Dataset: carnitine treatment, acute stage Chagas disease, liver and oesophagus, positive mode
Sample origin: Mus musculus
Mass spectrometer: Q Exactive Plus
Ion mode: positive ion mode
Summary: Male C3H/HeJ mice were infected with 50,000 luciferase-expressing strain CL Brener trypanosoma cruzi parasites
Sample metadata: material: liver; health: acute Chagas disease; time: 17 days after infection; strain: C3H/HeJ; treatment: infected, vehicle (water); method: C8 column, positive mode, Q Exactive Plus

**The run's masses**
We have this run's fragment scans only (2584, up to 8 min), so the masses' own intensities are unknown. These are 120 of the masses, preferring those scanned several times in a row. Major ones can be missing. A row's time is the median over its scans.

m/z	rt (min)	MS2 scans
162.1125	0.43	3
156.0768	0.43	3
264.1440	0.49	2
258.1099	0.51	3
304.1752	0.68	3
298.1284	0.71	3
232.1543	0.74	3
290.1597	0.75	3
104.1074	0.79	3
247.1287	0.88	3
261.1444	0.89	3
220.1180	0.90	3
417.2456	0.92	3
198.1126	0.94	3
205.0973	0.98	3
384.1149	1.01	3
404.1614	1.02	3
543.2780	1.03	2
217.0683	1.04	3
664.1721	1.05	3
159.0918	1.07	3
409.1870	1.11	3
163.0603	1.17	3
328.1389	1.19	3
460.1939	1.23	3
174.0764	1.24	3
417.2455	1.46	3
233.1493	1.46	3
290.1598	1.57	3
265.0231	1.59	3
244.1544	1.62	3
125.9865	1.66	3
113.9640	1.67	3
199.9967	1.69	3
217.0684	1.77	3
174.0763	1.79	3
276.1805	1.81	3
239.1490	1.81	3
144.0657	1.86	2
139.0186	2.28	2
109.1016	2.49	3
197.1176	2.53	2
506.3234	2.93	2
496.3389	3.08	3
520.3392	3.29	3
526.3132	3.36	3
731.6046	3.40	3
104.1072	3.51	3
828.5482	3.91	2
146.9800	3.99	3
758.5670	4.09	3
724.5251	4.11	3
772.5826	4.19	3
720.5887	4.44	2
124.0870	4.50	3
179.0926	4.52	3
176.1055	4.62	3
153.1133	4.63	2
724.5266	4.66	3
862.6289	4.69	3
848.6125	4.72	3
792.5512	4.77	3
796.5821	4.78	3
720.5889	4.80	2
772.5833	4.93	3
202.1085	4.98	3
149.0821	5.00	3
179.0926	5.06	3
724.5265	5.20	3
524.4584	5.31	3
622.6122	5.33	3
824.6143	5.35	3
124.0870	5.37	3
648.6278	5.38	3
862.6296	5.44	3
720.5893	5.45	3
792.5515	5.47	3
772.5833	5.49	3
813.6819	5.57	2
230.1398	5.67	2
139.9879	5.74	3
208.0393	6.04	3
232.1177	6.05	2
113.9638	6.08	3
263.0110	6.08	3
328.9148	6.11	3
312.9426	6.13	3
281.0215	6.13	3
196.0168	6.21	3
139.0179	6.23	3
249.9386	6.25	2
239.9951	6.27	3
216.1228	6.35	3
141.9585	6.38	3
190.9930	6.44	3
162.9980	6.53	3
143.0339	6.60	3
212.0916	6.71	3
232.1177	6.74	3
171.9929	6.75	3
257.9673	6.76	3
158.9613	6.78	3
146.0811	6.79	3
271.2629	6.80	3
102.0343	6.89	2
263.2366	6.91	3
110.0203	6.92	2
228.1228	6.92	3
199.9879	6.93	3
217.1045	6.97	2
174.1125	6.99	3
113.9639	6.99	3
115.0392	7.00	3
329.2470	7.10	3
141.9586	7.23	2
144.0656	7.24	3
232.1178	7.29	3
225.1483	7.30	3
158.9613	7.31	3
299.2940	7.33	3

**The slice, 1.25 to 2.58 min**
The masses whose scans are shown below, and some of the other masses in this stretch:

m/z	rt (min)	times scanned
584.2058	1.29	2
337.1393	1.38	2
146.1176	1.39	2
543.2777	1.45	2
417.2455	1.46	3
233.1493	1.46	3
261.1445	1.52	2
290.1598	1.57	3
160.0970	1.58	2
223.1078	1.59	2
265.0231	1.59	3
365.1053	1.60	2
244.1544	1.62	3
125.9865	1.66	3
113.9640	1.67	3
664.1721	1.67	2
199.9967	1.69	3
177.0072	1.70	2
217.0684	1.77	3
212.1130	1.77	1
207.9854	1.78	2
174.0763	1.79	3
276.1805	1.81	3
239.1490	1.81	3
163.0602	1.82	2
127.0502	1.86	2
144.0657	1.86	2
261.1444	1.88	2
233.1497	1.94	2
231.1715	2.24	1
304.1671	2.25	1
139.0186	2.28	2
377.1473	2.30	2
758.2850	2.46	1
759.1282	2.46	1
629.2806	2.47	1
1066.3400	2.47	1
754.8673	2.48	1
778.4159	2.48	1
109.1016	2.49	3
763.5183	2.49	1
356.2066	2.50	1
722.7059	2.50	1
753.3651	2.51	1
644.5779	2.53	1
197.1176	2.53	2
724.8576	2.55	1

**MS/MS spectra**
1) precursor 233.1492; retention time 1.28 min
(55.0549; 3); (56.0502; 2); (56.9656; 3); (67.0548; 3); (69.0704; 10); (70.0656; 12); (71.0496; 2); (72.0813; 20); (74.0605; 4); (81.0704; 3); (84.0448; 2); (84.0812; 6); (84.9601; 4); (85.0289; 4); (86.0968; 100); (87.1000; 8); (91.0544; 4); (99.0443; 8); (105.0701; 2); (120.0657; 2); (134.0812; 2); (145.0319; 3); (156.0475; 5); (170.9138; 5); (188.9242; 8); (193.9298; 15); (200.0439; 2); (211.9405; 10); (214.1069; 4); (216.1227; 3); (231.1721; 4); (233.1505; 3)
The ion is C10H21N2O4+. Confidence 0.99. Likely class: Carboxylic acids and derivatives.
Fragment ions: m/z 69.0704 C5H9+ | m/z 70.0656 C4H8N+ | m/z 72.0813 C4H10N+ | m/z 84.0812 C5H10N+ | m/z 85.0289 C4H5O2+ | m/z 86.0968 C5H12N+ | m/z 99.0443 C5H7O2+ | m/z 233.1505 C10H21N2O4+ precursor

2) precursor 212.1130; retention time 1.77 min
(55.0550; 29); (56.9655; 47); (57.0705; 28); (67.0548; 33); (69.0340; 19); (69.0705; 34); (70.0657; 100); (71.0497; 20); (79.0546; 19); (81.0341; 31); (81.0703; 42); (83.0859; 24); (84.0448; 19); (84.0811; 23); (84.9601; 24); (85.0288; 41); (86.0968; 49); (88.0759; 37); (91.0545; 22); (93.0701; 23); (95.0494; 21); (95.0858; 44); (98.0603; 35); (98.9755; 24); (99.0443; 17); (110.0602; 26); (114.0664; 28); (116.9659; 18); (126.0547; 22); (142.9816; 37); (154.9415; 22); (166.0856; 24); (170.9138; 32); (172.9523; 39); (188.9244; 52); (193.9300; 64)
Ion formula probably C7H18NO6+. Another ion of the same compound would help confirm this. Confidence 0.74.
Fragment ions: m/z 55.0550 C4H7+ | m/z 57.0705 C4H9+ | m/z 67.0548 C5H7+ | m/z 69.0340 C4H5O+ | m/z 69.0705 C5H9+ | m/z 71.0497 C4H7O+ | m/z 79.0546 C6H7+ | m/z 81.0341 C5H5O+ | m/z 81.0703 C6H9+ | m/z 83.0859 C6H11+ | m/z 85.0288 C4H5O2+ | m/z 95.0494 C6H7O+ | m/z 99.0443 C5H7O2+

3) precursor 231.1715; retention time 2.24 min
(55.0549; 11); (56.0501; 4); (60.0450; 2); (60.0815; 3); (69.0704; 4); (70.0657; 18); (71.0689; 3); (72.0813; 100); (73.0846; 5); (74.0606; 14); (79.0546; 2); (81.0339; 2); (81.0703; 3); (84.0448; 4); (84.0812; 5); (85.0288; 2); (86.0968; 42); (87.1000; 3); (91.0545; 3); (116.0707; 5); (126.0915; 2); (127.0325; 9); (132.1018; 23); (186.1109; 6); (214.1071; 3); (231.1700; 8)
Tentative: ValylIsoleucine (C11H22N2O3, [M+H]+), CCC(C)C(NC(=O)C(N)C(C)C)C(=O)O, or a close isomer.
Fragment ions: m/z 55.0549 C4H7+ | m/z 70.0657 C4H8N+ | m/z 72.0813 C4H10N+ | m/z 74.0606 C3H8NO+ | m/z 84.0812 C5H10N+ | m/z 86.0968 C5H12N+ | m/z 116.0707 C5H10NO2+ | m/z 132.1018 C6H14NO2+ (loss of C5H9NO) | m/z 231.1700 C11H23N2O3+ precursor

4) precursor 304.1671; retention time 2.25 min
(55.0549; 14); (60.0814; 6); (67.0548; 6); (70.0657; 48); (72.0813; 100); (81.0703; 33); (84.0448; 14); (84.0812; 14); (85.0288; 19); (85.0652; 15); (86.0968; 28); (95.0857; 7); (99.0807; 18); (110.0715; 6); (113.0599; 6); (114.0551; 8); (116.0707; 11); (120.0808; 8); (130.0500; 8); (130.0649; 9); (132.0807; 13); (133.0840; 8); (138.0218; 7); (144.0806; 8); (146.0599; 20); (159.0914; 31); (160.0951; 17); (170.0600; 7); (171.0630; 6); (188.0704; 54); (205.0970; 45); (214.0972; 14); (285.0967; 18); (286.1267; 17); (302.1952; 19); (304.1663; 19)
C16H21N3O3, [M+H]+: Val-trp or an isomer (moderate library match). CC(C)C(N)C(=O)NC(Cc1c[nH]c2ccccc12)C(=O)O.
Fragment ions: m/z 55.0549 C4H7+ | m/z 70.0657 C4H8N+ | m/z 72.0813 C4H10N+ | m/z 84.0448 C4H6NO+ | m/z 84.0812 C5H10N+ | m/z 86.0968 C5H12N+ | m/z 110.0715 C5H8N3+ | m/z 116.0707 C5H10NO2+ | m/z 120.0808 C8H10N+ | m/z 130.0649 C9H8N+ | m/z 132.0807 C9H10N+ | m/z 144.0806 C10H10N+ | m/z 146.0599 C9H8NO+ | m/z 159.0914 C10H11N2+ | m/z 170.0600 C11H8NO+ | m/z 188.0704 C11H10NO2+ | m/z 205.0970 C11H13N2O2+ (loss of C5H9NO) | m/z 304.1663 C16H22N3O3+ precursor

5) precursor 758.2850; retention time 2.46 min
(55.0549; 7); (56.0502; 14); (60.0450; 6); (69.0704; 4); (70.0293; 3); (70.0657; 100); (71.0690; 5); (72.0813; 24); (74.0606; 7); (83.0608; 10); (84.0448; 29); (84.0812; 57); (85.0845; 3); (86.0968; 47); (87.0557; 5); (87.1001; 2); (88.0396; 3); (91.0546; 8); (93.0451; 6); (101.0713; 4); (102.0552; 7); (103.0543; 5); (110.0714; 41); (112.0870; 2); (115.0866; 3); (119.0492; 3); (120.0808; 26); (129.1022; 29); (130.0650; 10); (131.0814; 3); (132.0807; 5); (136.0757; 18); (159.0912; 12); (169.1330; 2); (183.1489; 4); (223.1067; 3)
Small ions: 159.0912 C10H11N2+, 130.0650 C9H8N+, 120.0808 C8H10N+, 102.0552 C4H8NO2+, 93.0451 C5H5N2+, 91.0546 C7H7+, 87.0557 C3H7N2O+, 86.0968 C5H12N+, 84.0812 C5H10N+, 84.0448 C4H6NO+, 83.0608 C4H7N2+, 74.0606 C3H8NO+, 72.0813 C4H10N+, 70.0657 C4H8N+, 60.0450 C2H6NO+, 56.0502 C3H6N+, 55.0549 C4H7+.

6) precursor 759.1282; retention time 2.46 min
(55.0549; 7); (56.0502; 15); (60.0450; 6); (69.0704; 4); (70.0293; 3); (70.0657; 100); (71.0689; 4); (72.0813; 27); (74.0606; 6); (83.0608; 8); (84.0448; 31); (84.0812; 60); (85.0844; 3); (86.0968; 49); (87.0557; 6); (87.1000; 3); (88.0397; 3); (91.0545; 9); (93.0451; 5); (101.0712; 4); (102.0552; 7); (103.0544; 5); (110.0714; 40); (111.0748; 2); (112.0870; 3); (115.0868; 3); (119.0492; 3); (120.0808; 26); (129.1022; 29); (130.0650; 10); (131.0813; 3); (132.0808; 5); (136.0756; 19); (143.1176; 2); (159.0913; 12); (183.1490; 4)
Small ions: 159.0913 C10H11N2+, 130.0650 C9H8N+, 120.0808 C8H10N+, 102.0552 C4H8NO2+, 91.0545 C7H7+, 87.0557 C3H7N2O+, 86.0968 C5H12N+, 84.0812 C5H10N+, 84.0448 C4H6NO+, 83.0608 C4H7N2+, 74.0606 C3H8NO+, 72.0813 C4H10N+, 70.0657 C4H8N+, 60.0450 C2H6NO+, 56.0502 C3H6N+, 55.0549 C4H7+.

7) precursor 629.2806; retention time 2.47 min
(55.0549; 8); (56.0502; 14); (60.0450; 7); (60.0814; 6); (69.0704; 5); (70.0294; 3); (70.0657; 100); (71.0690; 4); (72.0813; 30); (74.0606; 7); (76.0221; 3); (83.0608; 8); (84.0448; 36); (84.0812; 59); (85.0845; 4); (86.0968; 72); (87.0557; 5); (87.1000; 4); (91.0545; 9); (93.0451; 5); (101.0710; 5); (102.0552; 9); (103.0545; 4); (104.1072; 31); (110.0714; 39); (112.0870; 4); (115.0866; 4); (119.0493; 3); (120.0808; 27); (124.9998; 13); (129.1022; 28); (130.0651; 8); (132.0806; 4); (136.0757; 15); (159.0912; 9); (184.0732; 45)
Small ions: 159.0912 C10H11N2+, 130.0651 C9H8N+, 120.0808 C8H10N+, 104.1072 C5H14NO+, 102.0552 C4H8NO2+, 93.0451 C5H5N2+, 91.0545 C7H7+, 86.0968 C5H12N+, 84.0812 C5H10N+, 84.0448 C4H6NO+, 83.0608 C4H7N2+, 74.0606 C3H8NO+, 72.0813 C4H10N+, 70.0657 C4H8N+, 60.0814 C3H10N+, 60.0450 C2H6NO+, 56.0502 C3H6N+, 55.0549 C4H7+.

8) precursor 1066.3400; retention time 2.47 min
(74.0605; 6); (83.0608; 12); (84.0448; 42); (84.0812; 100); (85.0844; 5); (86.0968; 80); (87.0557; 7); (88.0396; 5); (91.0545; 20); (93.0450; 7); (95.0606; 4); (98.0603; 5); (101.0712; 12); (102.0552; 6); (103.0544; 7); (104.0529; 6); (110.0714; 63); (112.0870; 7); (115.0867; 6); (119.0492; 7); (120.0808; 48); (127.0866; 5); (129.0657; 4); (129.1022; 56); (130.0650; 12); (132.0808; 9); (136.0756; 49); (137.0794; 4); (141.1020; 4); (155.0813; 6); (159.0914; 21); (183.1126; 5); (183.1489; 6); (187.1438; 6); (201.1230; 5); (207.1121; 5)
Small ions: 159.0914 C10H11N2+, 132.0808 C9H10N+, 130.0650 C9H8N+, 120.0808 C8H10N+, 115.0867 C5H11N2O+, 103.0544 C8H7+, 102.0552 C4H8NO2+, 101.0712 C4H9N2O+, 93.0450 C5H5N2+, 91.0545 C7H7+, 88.0396 C3H6NO2+, 87.0557 C3H7N2O+, 86.0968 C5H12N+, 84.0812 C5H10N+, 84.0448 C4H6NO+, 83.0608 C4H7N2+, 74.0605 C3H8NO+.

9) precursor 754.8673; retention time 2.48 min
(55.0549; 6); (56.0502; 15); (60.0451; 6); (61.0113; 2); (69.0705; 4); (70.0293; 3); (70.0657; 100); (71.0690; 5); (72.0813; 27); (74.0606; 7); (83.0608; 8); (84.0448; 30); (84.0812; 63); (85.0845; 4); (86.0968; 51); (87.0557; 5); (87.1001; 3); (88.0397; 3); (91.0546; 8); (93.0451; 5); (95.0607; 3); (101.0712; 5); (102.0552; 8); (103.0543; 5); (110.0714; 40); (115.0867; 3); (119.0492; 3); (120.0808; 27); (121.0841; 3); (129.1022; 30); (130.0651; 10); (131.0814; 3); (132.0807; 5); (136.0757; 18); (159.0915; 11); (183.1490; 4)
Small ions: 159.0915 C10H11N2+, 130.0651 C9H8N+, 120.0808 C8H10N+, 102.0552 C4H8NO2+, 91.0546 C7H7+, 86.0968 C5H12N+, 84.0812 C5H10N+, 84.0448 C4H6NO+, 83.0608 C4H7N2+, 74.0606 C3H8NO+, 72.0813 C4H10N+, 70.0657 C4H8N+, 60.0451 C2H6NO+, 56.0502 C3H6N+, 55.0549 C4H7+.

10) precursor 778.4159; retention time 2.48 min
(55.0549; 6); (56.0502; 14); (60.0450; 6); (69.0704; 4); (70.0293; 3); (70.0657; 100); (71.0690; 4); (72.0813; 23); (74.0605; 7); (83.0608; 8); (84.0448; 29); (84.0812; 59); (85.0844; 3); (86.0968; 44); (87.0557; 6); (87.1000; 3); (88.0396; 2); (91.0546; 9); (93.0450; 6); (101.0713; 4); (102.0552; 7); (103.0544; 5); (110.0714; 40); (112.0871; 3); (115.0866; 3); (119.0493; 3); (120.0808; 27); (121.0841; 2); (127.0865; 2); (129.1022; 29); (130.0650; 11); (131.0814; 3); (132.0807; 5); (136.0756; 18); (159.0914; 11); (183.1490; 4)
Small ions: 159.0914 C10H11N2+, 132.0807 C9H10N+, 130.0650 C9H8N+, 120.0808 C8H10N+, 102.0552 C4H8NO2+, 93.0450 C5H5N2+, 91.0546 C7H7+, 87.0557 C3H7N2O+, 86.0968 C5H12N+, 84.0812 C5H10N+, 84.0448 C4H6NO+, 83.0608 C4H7N2+, 74.0605 C3H8NO+, 72.0813 C4H10N+, 70.0657 C4H8N+, 60.0450 C2H6NO+, 56.0502 C3H6N+, 55.0549 C4H7+.

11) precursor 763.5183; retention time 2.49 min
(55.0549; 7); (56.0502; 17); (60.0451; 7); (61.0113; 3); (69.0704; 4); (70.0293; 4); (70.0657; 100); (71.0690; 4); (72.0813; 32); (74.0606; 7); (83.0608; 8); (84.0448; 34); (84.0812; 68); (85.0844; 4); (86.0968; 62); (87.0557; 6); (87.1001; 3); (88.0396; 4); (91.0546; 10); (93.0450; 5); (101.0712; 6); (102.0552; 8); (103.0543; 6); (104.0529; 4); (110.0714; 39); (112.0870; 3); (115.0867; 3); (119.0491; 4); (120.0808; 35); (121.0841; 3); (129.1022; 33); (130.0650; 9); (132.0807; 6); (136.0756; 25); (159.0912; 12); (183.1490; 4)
Small ions: 159.0912 C10H11N2+, 132.0807 C9H10N+, 130.0650 C9H8N+, 120.0808 C8H10N+, 103.0543 C8H7+, 102.0552 C4H8NO2+, 101.0712 C4H9N2O+, 91.0546 C7H7+, 87.0557 C3H7N2O+, 86.0968 C5H12N+, 84.0812 C5H10N+, 84.0448 C4H6NO+, 83.0608 C4H7N2+, 74.0606 C3H8NO+, 72.0813 C4H10N+, 70.0657 C4H8N+, 60.0451 C2H6NO+, 56.0502 C3H6N+, 55.0549 C4H7+.

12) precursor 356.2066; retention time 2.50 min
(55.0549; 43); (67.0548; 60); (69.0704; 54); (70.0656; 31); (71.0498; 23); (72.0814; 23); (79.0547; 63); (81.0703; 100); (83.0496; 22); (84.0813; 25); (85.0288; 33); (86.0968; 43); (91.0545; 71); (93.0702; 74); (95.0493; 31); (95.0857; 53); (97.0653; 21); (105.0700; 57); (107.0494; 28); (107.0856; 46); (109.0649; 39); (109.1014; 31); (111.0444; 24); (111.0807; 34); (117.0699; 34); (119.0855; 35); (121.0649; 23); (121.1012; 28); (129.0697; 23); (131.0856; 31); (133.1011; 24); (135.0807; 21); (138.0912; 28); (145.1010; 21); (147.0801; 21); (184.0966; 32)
Ion formula probably C18H30NO6+. Confidence 0.80.
Fragment ions: m/z 55.0549 C4H7+ | m/z 67.0548 C5H7+ | m/z 69.0704 C5H9+ | m/z 70.0656 C4H8N+ | m/z 71.0498 C4H7O+ | m/z 72.0814 C4H10N+ | m/z 79.0547 C6H7+ | m/z 81.0703 C6H9+ | m/z 83.0496 C5H7O+ | m/z 84.0813 C5H10N+ | m/z 85.0288 C4H5O2+ | m/z 86.0968 C5H12N+ | m/z 91.0545 C7H7+ | m/z 93.0702 C7H9+ | m/z 95.0493 C6H7O+ | m/z 95.0857 C7H11+ | m/z 97.0653 C6H9O+ | m/z 105.0700 C8H9+ | m/z 107.0494 C7H7O+ | m/z 107.0856 C8H11+ | m/z 109.0649 C7H9O+ | m/z 109.1014 C8H13+ | m/z 111.0444 C6H7O2+ | m/z 111.0807 C7H11O+ | m/z 117.0699 C9H9+ | m/z 119.0855 C9H11+ | m/z 121.0649 C8H9O+ | m/z 121.1012 C9H13+ | m/z 129.0697 C10H9+ | m/z 131.0856 C10H11+ | m/z 133.1011 C10H13+ | m/z 135.0807 C9H11O+ | m/z 138.0912 C8H12NO+ | m/z 145.1010 C11H13+ | m/z 147.0801 C10H11O+ | m/z 184.0966 C9H14NO3+

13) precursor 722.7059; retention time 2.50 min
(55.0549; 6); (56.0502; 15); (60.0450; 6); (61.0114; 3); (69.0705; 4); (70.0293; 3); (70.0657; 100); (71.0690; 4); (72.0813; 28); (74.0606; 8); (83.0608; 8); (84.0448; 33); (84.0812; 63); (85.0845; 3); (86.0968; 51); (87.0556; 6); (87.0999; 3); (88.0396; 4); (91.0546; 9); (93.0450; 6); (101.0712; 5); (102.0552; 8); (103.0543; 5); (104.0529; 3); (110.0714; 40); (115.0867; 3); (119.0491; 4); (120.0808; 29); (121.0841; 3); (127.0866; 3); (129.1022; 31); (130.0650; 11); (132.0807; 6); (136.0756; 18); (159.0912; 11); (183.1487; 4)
Small ions: 159.0912 C10H11N2+, 132.0807 C9H10N+, 130.0650 C9H8N+, 120.0808 C8H10N+, 103.0543 C8H7+, 102.0552 C4H8NO2+, 101.0712 C4H9N2O+, 93.0450 C5H5N2+, 91.0546 C7H7+, 87.0556 C3H7N2O+, 86.0968 C5H12N+, 84.0812 C5H10N+, 84.0448 C4H6NO+, 83.0608 C4H7N2+, 74.0606 C3H8NO+, 72.0813 C4H10N+, 70.0657 C4H8N+, 60.0450 C2H6NO+, 56.0502 C3H6N+, 55.0549 C4H7+.

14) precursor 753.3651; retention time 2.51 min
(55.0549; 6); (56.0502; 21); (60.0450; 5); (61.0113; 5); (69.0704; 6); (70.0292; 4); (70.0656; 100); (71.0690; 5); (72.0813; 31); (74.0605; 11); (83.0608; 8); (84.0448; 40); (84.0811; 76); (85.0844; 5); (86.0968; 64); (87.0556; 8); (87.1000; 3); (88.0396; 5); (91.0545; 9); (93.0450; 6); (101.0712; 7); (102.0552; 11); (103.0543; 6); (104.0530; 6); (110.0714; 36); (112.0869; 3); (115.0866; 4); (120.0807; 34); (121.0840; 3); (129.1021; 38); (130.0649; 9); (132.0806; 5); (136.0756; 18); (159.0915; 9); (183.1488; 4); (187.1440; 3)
Small ions: 159.0915 C10H11N2+, 130.0649 C9H8N+, 120.0807 C8H10N+, 103.0543 C8H7+, 102.0552 C4H8NO2+, 101.0712 C4H9N2O+, 93.0450 C5H5N2+, 91.0545 C7H7+, 87.0556 C3H7N2O+, 86.0968 C5H12N+, 84.0811 C5H10N+, 84.0448 C4H6NO+, 83.0608 C4H7N2+, 74.0605 C3H8NO+, 72.0813 C4H10N+, 70.0656 C4H8N+, 69.0704 C5H9+, 60.0450 C2H6NO+, 56.0502 C3H6N+, 55.0549 C4H7+.

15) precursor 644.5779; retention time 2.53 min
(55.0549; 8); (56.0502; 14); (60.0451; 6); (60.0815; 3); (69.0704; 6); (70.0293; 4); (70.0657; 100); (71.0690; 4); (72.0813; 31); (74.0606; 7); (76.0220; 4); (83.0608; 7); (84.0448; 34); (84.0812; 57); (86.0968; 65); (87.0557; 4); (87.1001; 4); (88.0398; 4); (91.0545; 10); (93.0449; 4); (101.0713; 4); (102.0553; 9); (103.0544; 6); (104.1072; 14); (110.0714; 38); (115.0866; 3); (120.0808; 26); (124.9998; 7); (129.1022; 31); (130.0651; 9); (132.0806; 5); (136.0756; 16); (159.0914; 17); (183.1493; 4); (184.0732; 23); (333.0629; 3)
Formula candidates: C38H78NO6+ 0.17. Small ions: 159.0914 C10H11N2+, 132.0806 C9H10N+, 130.0651 C9H8N+, 120.0808 C8H10N+, 104.1072 C5H14NO+, 103.0544 C8H7+, 102.0553 C4H8NO2+, 91.0545 C7H7+, 86.0968 C5H12N+, 84.0812 C5H10N+, 84.0448 C4H6NO+, 83.0608 C4H7N2+, 74.0606 C3H8NO+, 72.0813 C4H10N+, 70.0657 C4H8N+, 69.0704 C5H9+, 60.0451 C2H6NO+, 56.0502 C3H6N+, 55.0549 C4H7+.

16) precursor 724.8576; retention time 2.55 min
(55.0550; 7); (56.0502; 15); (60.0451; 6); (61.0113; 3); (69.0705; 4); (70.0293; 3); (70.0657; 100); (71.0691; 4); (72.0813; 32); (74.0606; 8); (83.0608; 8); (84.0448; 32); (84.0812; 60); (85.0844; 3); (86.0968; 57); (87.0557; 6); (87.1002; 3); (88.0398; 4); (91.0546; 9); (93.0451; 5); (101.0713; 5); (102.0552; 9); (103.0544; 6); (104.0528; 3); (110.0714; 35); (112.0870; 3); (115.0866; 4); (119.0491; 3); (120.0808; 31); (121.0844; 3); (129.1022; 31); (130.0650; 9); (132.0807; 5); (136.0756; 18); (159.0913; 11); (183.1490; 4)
Small ions: 159.0913 C10H11N2+, 130.0650 C9H8N+, 120.0808 C8H10N+, 103.0544 C8H7+, 102.0552 C4H8NO2+, 101.0713 C4H9N2O+, 93.0451 C5H5N2+, 91.0546 C7H7+, 87.0557 C3H7N2O+, 86.0968 C5H12N+, 84.0812 C5H10N+, 84.0448 C4H6NO+, 83.0608 C4H7N2+, 74.0606 C3H8NO+, 72.0813 C4H10N+, 70.0657 C4H8N+, 60.0451 C2H6NO+, 56.0502 C3H6N+, 55.0550 C4H7+.

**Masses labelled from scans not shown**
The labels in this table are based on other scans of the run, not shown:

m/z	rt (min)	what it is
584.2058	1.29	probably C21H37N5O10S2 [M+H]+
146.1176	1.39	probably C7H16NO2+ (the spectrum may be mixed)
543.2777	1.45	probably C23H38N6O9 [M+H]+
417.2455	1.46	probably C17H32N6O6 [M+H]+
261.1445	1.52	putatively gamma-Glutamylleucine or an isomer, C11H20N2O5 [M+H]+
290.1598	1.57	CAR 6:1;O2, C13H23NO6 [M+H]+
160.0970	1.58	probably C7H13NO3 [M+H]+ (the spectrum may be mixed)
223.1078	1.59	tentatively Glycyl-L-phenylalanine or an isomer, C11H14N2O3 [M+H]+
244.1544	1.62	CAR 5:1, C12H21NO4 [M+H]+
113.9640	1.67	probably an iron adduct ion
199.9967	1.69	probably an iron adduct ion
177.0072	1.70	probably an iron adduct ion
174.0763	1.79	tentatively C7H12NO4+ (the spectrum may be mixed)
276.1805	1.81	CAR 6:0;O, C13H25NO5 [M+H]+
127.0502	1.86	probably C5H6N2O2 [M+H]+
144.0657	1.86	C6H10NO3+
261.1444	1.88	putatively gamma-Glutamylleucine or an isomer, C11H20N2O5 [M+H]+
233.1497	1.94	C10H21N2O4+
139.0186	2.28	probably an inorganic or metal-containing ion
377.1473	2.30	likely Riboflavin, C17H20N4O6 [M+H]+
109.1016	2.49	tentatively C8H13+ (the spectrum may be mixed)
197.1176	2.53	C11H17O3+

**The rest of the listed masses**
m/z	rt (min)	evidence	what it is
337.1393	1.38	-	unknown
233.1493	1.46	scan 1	C10H21N2O4+
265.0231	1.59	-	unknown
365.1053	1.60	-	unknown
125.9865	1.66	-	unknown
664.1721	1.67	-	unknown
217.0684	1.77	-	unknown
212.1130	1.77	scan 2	tentatively C7H18NO6+
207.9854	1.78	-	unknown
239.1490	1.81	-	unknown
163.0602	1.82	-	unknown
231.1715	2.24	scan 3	tentatively ValylIsoleucine or an isomer, C11H22N2O3 [M+H]+
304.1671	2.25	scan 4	tentatively Val-trp or an isomer, C16H21N3O3 [M+H]+
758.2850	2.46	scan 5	unknown
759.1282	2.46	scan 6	unknown
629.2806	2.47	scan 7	unknown
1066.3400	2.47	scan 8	unknown
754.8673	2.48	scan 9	unknown
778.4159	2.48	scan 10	unknown
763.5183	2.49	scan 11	unknown
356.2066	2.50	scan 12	tentatively C18H30NO6+
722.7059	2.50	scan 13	unknown
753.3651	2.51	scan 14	unknown
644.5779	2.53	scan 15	unknown
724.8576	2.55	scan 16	unknown